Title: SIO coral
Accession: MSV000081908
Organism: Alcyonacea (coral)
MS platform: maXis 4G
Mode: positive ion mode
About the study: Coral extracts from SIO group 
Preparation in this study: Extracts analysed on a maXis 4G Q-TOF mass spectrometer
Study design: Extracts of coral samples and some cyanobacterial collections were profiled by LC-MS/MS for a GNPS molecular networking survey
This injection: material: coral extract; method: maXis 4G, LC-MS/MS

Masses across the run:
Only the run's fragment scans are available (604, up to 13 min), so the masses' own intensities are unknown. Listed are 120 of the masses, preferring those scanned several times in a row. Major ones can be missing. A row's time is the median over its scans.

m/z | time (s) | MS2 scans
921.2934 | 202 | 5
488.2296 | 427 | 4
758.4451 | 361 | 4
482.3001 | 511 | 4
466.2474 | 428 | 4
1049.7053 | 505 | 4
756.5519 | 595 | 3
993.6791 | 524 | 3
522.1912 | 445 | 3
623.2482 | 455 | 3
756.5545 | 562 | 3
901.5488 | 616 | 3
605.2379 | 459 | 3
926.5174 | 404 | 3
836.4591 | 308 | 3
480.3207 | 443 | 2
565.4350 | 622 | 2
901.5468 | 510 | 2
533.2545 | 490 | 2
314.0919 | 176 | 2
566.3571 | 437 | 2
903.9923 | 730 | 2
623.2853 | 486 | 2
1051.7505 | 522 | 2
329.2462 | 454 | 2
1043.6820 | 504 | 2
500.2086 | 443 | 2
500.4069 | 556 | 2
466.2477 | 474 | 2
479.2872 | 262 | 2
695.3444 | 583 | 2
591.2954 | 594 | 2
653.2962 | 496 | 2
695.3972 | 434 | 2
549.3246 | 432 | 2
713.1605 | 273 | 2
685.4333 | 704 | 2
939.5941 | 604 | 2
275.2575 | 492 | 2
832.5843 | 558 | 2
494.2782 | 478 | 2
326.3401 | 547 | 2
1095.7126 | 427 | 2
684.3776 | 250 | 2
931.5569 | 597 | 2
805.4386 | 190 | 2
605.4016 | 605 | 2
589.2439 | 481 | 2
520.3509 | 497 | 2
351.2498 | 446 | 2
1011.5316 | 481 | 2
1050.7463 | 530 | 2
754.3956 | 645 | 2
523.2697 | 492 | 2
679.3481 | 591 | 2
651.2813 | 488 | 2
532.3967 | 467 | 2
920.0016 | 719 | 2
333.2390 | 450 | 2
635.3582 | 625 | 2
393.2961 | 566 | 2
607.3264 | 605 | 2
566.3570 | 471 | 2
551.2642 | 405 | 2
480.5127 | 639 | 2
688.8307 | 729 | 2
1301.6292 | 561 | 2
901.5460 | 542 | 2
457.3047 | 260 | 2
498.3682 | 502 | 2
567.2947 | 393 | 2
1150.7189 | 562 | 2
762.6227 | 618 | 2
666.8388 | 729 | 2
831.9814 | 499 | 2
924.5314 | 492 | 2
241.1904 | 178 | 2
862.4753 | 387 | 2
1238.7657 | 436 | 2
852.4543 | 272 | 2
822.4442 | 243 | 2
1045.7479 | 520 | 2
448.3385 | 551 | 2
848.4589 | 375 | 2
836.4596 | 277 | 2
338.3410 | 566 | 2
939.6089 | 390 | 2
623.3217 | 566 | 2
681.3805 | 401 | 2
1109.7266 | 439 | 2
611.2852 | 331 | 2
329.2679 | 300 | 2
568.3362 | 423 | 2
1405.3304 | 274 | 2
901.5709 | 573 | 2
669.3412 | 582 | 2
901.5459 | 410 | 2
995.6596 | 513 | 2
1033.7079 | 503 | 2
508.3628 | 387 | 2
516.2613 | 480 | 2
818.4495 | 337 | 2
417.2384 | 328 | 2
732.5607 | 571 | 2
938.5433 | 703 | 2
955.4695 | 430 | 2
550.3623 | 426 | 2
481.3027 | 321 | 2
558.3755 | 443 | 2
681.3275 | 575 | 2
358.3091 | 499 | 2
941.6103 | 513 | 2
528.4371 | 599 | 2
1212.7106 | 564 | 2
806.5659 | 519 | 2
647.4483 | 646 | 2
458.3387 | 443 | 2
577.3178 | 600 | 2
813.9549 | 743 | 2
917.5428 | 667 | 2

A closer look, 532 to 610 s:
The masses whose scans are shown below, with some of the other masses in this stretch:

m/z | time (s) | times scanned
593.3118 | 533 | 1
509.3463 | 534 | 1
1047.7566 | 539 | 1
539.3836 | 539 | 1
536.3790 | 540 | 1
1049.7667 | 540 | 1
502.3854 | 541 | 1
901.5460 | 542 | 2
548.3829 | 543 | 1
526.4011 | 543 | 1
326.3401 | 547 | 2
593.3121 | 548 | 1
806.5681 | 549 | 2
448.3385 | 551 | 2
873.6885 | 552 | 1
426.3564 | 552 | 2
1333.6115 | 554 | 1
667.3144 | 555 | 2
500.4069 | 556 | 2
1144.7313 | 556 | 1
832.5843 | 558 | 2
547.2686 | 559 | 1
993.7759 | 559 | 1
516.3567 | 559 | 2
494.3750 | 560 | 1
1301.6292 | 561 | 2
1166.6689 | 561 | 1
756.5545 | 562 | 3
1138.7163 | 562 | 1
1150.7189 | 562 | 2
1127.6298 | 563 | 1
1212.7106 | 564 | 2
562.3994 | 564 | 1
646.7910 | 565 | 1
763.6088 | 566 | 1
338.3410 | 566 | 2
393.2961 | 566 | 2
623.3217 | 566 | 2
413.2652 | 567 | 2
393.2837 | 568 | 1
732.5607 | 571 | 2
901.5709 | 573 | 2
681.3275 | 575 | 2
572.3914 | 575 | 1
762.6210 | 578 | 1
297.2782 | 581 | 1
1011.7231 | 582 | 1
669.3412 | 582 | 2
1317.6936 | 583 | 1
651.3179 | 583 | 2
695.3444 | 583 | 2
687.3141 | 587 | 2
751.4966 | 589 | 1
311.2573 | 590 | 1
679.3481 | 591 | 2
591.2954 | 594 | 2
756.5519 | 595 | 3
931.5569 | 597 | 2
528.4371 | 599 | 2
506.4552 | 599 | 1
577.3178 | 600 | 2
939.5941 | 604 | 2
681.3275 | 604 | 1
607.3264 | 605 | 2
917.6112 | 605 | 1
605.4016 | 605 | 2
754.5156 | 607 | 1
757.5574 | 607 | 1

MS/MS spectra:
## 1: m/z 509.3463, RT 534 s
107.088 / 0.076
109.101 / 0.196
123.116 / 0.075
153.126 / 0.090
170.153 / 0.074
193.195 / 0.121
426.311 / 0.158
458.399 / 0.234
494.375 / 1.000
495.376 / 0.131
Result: Low-mass fragments fit 123.116 C9H15+, 109.101 C8H13+. No formula scored well. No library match.

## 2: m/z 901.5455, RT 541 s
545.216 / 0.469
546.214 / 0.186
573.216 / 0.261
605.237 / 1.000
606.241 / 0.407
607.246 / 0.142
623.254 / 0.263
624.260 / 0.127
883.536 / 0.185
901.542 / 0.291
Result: Likely formula C55H72N4O7 ([M+H]+, ion C55H73N4O7+). Likely class: Tetrapyrroles and derivatives.
Ranked candidates for C55H72N4O7 [M+H]+: C=Cc1c(C)c2cc3nc(c4c5[nH]c(cc6nc(cc1[nH]2)C(C=O)=C6CC)c(C)c5C(=O)C4(O)C(=O)OC)C(CCC(=O)OCC=C(C)CCCC(C)CCCC(C)CCCC(C)C)C3C (0.31); none of these (0.69)
Assigned peaks: 901.542 precursor; 883.536 C55H71N4O6+; 605.237 C35H33N4O6+; 546.214 C34H30N2O5+•; 545.216 C33H29N4O4+

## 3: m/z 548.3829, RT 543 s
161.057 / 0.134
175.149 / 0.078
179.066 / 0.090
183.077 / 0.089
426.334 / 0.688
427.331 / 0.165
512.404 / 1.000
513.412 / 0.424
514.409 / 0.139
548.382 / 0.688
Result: Precursor loses HCl to 512.404. No formula scored well. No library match.

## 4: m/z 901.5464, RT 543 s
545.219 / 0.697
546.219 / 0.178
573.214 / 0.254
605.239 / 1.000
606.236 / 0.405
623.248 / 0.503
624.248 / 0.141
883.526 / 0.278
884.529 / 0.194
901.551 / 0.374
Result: Likely formula C55H72N4O7 ([M+H]+, ion C55H73N4O7+). Likely class: Tetrapyrroles and derivatives.
Ranked candidates for C55H72N4O7 [M+H]+: C=Cc1c(C)c2cc3nc(c4c5[nH]c(cc6nc(cc1[nH]2)C(C=O)=C6CC)c(C)c5C(=O)C4(O)C(=O)OC)C(CCC(=O)OCC=C(C)CCCC(C)CCCC(C)CCCC(C)C)C3C (0.31); none of these (0.69)
Assigned peaks: 901.551 precursor; 623.248 C35H35N4O7+; 606.236 C36H34N2O7+•; 605.239 C35H33N4O6+; 573.214 C34H29N4O5+; 546.219 C30H32N3O7+; 545.219 C33H29N4O4+

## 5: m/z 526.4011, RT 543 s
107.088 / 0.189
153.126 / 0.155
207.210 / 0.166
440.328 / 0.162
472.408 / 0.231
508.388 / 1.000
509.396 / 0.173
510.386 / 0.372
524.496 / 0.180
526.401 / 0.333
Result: Precursor loses H2O to 508.388. No formula scored well. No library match.

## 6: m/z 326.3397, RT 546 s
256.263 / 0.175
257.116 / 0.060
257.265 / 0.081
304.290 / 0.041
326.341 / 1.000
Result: [M+H]+ of C21H43NO; probably amylamine-C16:0, CCCCCCCCCCCCCCCC(=O)NCCCCC or a near isomer.

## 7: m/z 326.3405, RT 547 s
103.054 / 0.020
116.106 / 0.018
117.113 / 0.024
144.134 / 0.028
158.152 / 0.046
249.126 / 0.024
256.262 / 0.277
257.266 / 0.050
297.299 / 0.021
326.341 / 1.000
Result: [M+H]+ of C21H43NO; probably amylamine-C16:0, CCCCCCCCCCCCCCCC(=O)NCCCCC or a near isomer. A better scan would help confirm this.
Ranked candidates for C21H43NO [M+H]+: amylamine-C16:0, CCCCCCCCCCCCCCCC(=O)NCCCCC (0.25); N-dodecylnonanamide, CCCCCCCCCCCCNC(=O)CCCCCCCC (0.05); N-(3-methylbutyl)hexadecanamide, CCCCCCCCCCCCCCCC(=O)NCCC(C)C (0.03); none of these (0.67)
Assigned peaks: 326.341 precursor; 256.262 C16H34NO+; 116.106 C6H14NO+

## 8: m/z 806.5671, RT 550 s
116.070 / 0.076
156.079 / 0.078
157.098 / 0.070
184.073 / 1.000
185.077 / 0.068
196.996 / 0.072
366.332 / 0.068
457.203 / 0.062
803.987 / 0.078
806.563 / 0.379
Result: PC 38:6, C46H80NO8P, [M+H]+; phosphatidylcholine by its class-specific fragments. Only the total of carbons and double bonds is known.
Assigned peaks: 806.563 precursor; 184.073 C5H15NO4P+; 116.070 C5H10NO2+

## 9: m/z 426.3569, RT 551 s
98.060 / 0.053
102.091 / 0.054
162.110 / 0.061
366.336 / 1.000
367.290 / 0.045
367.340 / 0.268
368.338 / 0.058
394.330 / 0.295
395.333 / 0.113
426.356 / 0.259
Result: Tentative composition C25H48NO4+.
Assigned peaks: 426.356 precursor; 394.330 C24H44NO3+; 366.336 C23H44NO2+; 102.091 C5H12NO+; 98.060 C5H8NO+

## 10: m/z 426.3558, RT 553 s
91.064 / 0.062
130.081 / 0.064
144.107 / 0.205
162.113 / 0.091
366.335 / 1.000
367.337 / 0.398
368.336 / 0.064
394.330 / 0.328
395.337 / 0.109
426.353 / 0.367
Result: Precursor loses CH4O to 394.330, C2H4O2 to 366.335. No formula scored well. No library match.

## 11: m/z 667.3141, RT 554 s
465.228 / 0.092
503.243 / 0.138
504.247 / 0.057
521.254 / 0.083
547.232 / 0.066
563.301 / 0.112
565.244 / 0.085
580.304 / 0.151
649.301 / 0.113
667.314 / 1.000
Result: Tentative composition C38H43N4O7+.
Assigned peaks: 667.314 precursor; 649.301 C38H41N4O6+; 580.304 C37H42NO5+; 565.244 C33H33N4O5+; 547.232 C33H31N4O4+; 521.254 C32H33N4O3+

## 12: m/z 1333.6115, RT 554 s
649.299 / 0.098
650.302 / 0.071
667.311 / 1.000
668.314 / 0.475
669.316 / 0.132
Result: Tentative composition C76H85N8O14+. This ion alone may not settle the call. Much of the strong signal is not assigned to this ion.

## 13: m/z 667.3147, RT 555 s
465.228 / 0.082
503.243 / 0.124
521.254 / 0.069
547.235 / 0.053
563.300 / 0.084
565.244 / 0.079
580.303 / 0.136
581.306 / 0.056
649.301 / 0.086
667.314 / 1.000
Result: Tentative composition C38H43N4O7+.
Ranked candidates for C38H42N4O7 [M+H]+: CCCOC(=O)CCC1C2=NC(=CC3=NC(=CC4=NC(=CC5=NC6=C2C(O)(C(=O)OC)OC(=O)C6=C5C)C(CC)=C4C)C(CC)=C3C)C1C (in silico) (0.10); none of these (0.90)
Assigned peaks: 667.314 precursor; 649.301 C38H41N4O6+; 580.303 C37H42NO5+; 565.244 C33H33N4O5+; 547.235 C33H31N4O4+; 521.254 C32H33N4O3+

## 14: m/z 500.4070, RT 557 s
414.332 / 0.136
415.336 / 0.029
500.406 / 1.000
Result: Composition C30H55NNaO3+; not identified further. This ion alone may not settle the call.
Assigned peaks: 500.406 precursor; 414.332 C25H45NNaO2+

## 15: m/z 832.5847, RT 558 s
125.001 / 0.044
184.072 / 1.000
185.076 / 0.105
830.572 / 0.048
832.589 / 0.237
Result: PC 40:7, C48H82NO8P, [M+H]+; phosphatidylcholine by its class-specific fragments.
Assigned peaks: 832.589 precursor; 184.072 C5H15NO4P+

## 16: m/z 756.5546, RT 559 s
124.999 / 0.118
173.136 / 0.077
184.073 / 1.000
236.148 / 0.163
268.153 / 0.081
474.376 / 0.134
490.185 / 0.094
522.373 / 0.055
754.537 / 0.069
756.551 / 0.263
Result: [M+H]+ of PC 34:3, C42H78NO8P (rule-based lipid annotation).
Assigned peaks: 756.551 precursor; 268.153 C14H22NO4+; 236.148 C10H22NO5+; 184.073 C5H15NO4P+; 124.999 C2H6O4P+

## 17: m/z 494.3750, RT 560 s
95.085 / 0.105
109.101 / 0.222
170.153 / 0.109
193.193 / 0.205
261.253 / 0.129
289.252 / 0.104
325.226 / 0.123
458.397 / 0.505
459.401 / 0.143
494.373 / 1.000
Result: Precursor loses HCl to 458.397. Low-mass fragments fit 109.101 C8H13+, 95.085 C7H11+. No formula scored well. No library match.

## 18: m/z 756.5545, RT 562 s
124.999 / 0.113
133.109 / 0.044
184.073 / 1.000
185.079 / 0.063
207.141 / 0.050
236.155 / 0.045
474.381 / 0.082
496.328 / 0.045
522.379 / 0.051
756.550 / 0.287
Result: phosphatidylcholine; PC 34:3; C42H78NO8P; [M+H]+.
Assigned peaks: 756.550 precursor; 184.073 C5H15NO4P+; 124.999 C2H6O4P+

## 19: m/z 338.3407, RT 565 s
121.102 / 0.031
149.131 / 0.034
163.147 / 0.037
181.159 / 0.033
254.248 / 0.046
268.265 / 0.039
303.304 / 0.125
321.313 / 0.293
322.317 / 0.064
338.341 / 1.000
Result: Tentatively the lipid FA 22:1 amide (C22H43NO, [M+H]+).
Assigned peaks: 338.341 precursor; 321.313 C22H41O+; 303.304 C22H39+; 254.248 C16H32NO+; 163.147 C12H19+; 121.102 C9H13+

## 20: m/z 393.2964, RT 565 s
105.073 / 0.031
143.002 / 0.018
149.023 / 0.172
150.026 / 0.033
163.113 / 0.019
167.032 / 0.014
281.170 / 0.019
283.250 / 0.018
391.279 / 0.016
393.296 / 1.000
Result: Likely formula C22H42O4 ([M+Na]+, ion C22H42NaO4+).

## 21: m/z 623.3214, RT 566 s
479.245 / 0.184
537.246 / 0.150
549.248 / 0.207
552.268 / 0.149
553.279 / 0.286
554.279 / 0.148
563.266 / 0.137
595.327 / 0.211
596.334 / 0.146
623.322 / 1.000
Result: Likely formula C37H42N4O5 ([M+H]+, ion C37H43N4O5+). Likely class: Tetrapyrroles and derivatives.
Ranked candidates for C37H42N4O5 [M+H]+: C=Cc1c2[nH]c(c1C)C=C1NC(=C3c4[nH]c(c(C)c4C(=O)C3C(=O)OC)C=c3[nH]c(c(C)c3CC)=C2)C(CCC(=O)OCC)C1C (0.14); CCc1c2c3[nH]c1cc1nc(cc4[nH]c(c(C)c5nc(c3C=C2O)C(CCC(=O)O)C5C)c(C)c4C(C)O)C(C=O)=C1CC(C)C (0.07); CCc1c2c3[nH]c1cc1nc(cc4nc(c(C)c5[nH]c(c3C=C2O)C(CCC(=O)O)C5C)C(C)=C4C(C)O)C(C=O)=C1CC(C)C (0.05); none of these (0.74)
Assigned peaks: 623.322 precursor; 595.327 C36H43N4O4+; 563.266 C34H35N4O4+; 553.279 C33H37N4O4+; 549.248 C33H33N4O4+; 537.246 C32H33N4O4+

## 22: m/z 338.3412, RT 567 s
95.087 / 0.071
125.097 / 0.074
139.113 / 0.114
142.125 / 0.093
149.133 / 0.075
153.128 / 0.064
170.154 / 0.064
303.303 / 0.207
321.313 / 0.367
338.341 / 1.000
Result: Tentatively the lipid FA 22:1 amide (C22H43NO, [M+H]+). A better scan would help confirm this.
Assigned peaks: 338.341 precursor; 321.313 C22H41O+; 303.303 C22H39+; 170.154 C10H20NO+; 149.133 C11H17+; 125.097 C8H13O+

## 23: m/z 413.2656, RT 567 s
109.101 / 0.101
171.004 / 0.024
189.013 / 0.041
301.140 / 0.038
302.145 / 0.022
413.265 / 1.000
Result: Tentatively Diisooctyl phthalate, CC(C)CCCCCOC(=O)c1ccccc1C(=O)OCCCCCC(C)C or a related isomer (C24H38O4, [M+Na]+). Likely class: Benzene and substituted derivatives.
Ranked candidates for C24H38O4 [M+Na]+: Diisooctyl phthalate, CC(C)CCCCCOC(=O)c1ccccc1C(=O)OCCCCCC(C)C (0.37); Dioctyl Phthalate, CCCCCCCCOC(=O)c1ccccc1C(=O)OCCCCCCCC (0.16); none of these (0.47)
Assigned peaks: 413.265 precursor; 301.140 C16H22NaO4+; 109.101 C8H13+

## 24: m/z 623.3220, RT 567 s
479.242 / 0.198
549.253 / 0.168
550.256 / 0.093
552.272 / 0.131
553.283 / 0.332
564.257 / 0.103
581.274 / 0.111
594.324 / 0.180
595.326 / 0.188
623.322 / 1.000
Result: Tentative composition C37H43N4O5+. Likely class: Tetrapyrroles and derivatives.
Ranked candidates for C37H42N4O5 [M+H]+: CCc1c2c3[nH]c1cc1nc(cc4[nH]c(c(C)c5nc(c3C=C2O)C(CCC(=O)O)C5C)c(C)c4C(C)O)C(C=O)=C1CC(C)C (0.04); CCc1c2c3[nH]c1cc1nc(cc4nc(c(C)c5[nH]c(c3C=C2O)C(CCC(=O)O)C5C)C(C)=C4C(C)O)C(C=O)=C1CC(C)C (0.04); C=Cc1c2[nH]c(c1C)C=C1NC(=C3c4[nH]c(c(C)c4C(=O)C3C(=O)OC)C=c3[nH]c(c(C)c3CC)=C2)C(CCC(=O)OCC)C1C (0.04); none of these (0.88)
Assigned peaks: 623.322 precursor; 595.326 C36H43N4O4+; 581.274 C34H37N4O5+; 564.257 C35H36N2O5+•; 553.283 C35H39NO5+•; 552.272 C35H38NO5+; 550.256 C35H36NO5+; 479.242 C30H31N4O2+

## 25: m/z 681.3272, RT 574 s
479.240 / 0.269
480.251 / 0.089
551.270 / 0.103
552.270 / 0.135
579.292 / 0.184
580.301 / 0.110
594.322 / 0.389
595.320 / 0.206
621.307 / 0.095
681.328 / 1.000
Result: Precursor loses C2H4O2 to 621.307. Ranked ion formulas (unconfirmed): C39H45N4O7+ 0.13. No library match.

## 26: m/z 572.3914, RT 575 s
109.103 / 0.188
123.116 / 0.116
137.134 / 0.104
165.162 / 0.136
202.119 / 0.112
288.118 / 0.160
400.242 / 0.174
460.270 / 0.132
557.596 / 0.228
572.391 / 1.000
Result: Low-mass fragments fit 123.116 C9H15+. No formula scored well. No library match.

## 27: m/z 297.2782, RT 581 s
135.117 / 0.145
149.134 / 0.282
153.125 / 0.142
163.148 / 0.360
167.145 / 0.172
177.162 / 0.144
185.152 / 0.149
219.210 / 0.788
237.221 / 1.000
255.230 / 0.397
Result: Tentatively the lipid FA 16:1 ester of isopropanol (C19H36O2, [M+H]+).
Assigned peaks: 255.230 C16H31O2+; 237.221 C16H29O+; 219.210 C16H27+; 185.152 C11H21O2+; 163.148 C12H19+; 135.117 C10H15+

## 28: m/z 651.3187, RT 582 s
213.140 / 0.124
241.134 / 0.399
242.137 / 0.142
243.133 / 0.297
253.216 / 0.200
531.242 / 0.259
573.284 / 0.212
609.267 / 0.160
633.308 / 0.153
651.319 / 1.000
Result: Precursor loses H2O to 633.308. No formula scored well. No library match.

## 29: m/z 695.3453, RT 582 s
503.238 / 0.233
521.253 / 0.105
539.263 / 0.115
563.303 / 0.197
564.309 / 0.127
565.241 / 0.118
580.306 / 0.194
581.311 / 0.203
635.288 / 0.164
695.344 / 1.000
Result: Precursor loses C5H8O4 to 563.303. No formula scored well. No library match.

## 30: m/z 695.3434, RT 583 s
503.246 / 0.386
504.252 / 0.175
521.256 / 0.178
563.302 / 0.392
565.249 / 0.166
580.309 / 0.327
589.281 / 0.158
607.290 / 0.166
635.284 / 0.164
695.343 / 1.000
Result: Precursor loses C5H8O4 to 563.302. Ranked ion formulas (unconfirmed): C40H47N4O7+ 0.13. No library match.

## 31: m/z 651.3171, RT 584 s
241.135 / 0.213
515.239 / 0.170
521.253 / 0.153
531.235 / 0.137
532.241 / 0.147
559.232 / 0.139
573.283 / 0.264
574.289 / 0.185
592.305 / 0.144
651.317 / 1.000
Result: Tentative composition C38H43N4O6+.
Ranked candidates for C38H42N4O6 [M+H]+: C=Cc1c2[nH]c(c1C)C=C1NC(=C3c4[nH]c(c(C)c4C(=O)C3C(=O)OC)C=c3[nH]c(c(C=O)c3CC)=C2)C(CCC(=O)OCCC)C1C (0.14); C=CCOC(=O)CCC1C2=C3c4[nH]c(c(C)c4C4(O)OC34C(=O)OC)C=c3[nH]c(c(C)c3CC)=Cc3[nH]c(c(C)c3C=C)C=C(N2)C1C (0.08); none of these (0.78)
Assigned peaks: 651.317 precursor; 574.289 C33H40N3O6+; 573.283 C36H37N4O3+; 559.232 C36H33NO5+•; 532.241 C30H34N3O6+; 521.253 C32H33N4O3+; 515.239 C32H35O6+

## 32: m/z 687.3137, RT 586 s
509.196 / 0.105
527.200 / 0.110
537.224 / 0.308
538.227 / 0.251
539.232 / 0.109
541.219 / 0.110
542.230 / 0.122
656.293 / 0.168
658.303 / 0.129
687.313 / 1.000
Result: Tentative composition C39H44N4NaO6+. This ion alone may not settle the call.
Assigned peaks: 687.313 precursor; 656.293 C38H41N4NaO5+•; 541.219 C32H30N4NaO3+; 538.227 C30H33N3NaO5+; 527.200 C28H30N3NaO6+•

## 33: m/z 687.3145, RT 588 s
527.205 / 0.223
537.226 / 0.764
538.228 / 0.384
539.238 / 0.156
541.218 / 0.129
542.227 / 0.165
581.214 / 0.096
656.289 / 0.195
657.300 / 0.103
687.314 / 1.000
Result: Tentative composition C39H44N4NaO6+. This ion alone may not settle the call.
Assigned peaks: 687.314 precursor; 657.300 C38H42N4NaO5+; 541.218 C32H30N4NaO3+; 538.228 C30H33N3NaO5+; 527.205 C31H28N4NaO3+

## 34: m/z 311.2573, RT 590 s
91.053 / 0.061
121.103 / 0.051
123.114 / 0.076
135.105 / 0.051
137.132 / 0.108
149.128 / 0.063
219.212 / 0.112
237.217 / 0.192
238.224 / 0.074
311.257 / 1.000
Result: Likely formula C19H34O3 ([M+H]+, ion C19H35O3+).

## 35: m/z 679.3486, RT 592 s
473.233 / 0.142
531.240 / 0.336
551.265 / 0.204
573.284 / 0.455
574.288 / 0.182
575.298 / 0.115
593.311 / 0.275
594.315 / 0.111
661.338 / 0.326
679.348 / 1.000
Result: Likely formula C40H46N4O6 ([M+H]+, ion C40H47N4O6+). Likely class: Tetrapyrroles and derivatives.
Assigned peaks: 679.348 precursor; 661.338 C40H45N4O5+; 593.311 C36H41N4O4+; 575.298 C36H39N4O3+; 573.284 C36H37N4O3+

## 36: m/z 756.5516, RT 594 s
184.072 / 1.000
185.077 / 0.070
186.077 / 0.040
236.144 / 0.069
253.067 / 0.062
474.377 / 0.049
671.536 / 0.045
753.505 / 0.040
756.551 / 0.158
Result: phosphatidylcholine; PC 34:3; C42H78NO8P; [M+H]+.
Assigned peaks: 756.551 precursor; 671.536 C39H76O6P+; 236.144 C17H18N+; 184.072 C5H15NO4P+

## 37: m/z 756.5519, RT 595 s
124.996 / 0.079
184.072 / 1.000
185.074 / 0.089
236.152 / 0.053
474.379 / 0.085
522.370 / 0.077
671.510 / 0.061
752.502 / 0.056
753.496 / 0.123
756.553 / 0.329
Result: PC 34:3, C42H78NO8P, [M+H]+; phosphatidylcholine by its class-specific fragments.
Assigned peaks: 756.553 precursor; 522.370 C30H53NO4P+; 184.072 C5H15NO4P+

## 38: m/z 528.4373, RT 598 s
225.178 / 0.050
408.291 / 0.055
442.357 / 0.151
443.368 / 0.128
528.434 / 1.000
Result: Tentative composition C32H59NNaO3+. This ion alone may not settle the call.

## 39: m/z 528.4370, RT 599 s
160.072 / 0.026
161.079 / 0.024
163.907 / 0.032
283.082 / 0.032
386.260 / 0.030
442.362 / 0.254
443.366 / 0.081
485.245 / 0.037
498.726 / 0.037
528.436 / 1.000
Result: Tentative composition C32H59NNaO3+. This ion alone may not settle the call.
Assigned peaks: 528.436 precursor; 442.362 C27H49NNaO2+; 160.072 C8H11NNaO+

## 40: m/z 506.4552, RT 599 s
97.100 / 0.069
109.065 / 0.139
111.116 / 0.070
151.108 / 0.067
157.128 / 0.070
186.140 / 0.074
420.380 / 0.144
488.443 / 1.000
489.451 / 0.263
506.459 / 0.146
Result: Tentative composition C32H60NO3+.
Assigned peaks: 506.459 precursor; 489.451 C32H59NO2+•; 488.443 C32H58NO2+; 111.116 C8H15+; 109.065 C7H9O+

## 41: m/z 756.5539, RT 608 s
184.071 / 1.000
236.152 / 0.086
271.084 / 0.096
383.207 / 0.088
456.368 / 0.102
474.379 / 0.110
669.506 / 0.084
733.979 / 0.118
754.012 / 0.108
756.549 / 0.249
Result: Tentative composition C42H79NO8P+.

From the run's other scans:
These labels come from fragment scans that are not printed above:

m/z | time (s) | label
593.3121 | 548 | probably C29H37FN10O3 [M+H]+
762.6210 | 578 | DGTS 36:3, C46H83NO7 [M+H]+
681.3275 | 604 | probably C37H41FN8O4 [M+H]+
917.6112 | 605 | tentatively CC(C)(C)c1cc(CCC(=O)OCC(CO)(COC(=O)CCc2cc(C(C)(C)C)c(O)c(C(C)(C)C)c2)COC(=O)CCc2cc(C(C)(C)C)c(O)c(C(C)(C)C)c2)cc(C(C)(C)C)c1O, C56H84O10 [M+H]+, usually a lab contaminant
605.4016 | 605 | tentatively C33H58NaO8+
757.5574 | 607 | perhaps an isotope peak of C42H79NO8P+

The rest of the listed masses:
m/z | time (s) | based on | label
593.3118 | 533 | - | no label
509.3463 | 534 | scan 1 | no label
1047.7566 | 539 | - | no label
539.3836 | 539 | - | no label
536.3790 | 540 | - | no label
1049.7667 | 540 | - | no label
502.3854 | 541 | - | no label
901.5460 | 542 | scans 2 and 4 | probably C55H72N4O7 [M+H]+
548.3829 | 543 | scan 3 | no label
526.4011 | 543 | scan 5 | no label
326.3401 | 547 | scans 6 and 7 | likely amylamine-C16:0 or an isomer, C21H43NO [M+H]+, usually a lab contaminant
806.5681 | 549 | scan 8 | PC 38:6, C46H80NO8P [M+H]+
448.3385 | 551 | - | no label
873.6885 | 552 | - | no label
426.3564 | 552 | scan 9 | tentatively C25H48NO4+
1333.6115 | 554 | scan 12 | tentatively C76H85N8O14+ (the spectrum may be mixed)
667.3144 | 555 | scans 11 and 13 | tentatively C38H43N4O7+
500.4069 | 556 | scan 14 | probably C30H55NNaO3+
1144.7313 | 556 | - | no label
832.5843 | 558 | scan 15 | PC 40:7, C48H82NO8P [M+H]+
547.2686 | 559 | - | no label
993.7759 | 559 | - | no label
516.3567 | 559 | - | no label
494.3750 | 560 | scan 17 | no label
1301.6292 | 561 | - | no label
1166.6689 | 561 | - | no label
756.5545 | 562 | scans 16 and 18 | PC 34:3, C42H78NO8P [M+H]+
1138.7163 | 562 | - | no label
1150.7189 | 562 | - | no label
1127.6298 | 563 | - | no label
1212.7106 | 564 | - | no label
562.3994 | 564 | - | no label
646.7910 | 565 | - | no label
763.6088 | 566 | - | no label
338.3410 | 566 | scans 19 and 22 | tentatively FA 22:1 amide, C22H43NO [M+H]+, usually a lab contaminant
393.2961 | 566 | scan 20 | probably C22H42O4 [M+Na]+
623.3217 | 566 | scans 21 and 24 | probably C37H42N4O5 [M+H]+
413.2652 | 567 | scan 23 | tentatively Diisooctyl phthalate or an isomer, C24H38O4 [M+Na]+, usually a lab contaminant
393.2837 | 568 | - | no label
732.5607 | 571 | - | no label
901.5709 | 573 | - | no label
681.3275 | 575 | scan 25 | no label
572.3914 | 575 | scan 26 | no label
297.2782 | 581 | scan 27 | tentatively FA 16:1 ester of isopropanol, C19H36O2 [M+H]+
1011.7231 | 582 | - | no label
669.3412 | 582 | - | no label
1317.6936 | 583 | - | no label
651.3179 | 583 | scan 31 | tentatively C38H43N4O6+
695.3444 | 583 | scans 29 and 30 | no label
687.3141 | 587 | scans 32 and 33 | tentatively C39H44N4NaO6+
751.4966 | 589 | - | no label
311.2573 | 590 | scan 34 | probably C19H34O3 [M+H]+
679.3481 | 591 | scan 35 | probably C40H46N4O6 [M+H]+
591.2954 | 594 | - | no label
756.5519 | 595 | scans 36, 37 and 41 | PC 34:3, C42H78NO8P [M+H]+
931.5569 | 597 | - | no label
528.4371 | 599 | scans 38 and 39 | tentatively C32H59NNaO3+
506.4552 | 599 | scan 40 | tentatively C32H60NO3+
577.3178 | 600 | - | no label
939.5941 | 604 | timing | probably [M+Na]+ of the molecule that gives 917.6112 (C56H84O10), usually a lab contaminant
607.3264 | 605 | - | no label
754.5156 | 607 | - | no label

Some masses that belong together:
- At 605 s, 2 masses probably come from one molecule, tentatively CC(C)(C)c1cc(CCC(=O)OCC(CO)(COC(=O)CCc2cc(C(C)(C)C)c(O)c(C(C)(C)C)c2)COC(=O)CCc2cc(C(C)(C)C)c(O)c(C(C)(C)C)c2)cc(C(C)(C)C)c1O (C56H84O10), usually a lab contaminant: 917.6112 [M+H]+ and 939.5941 [M+Na]+.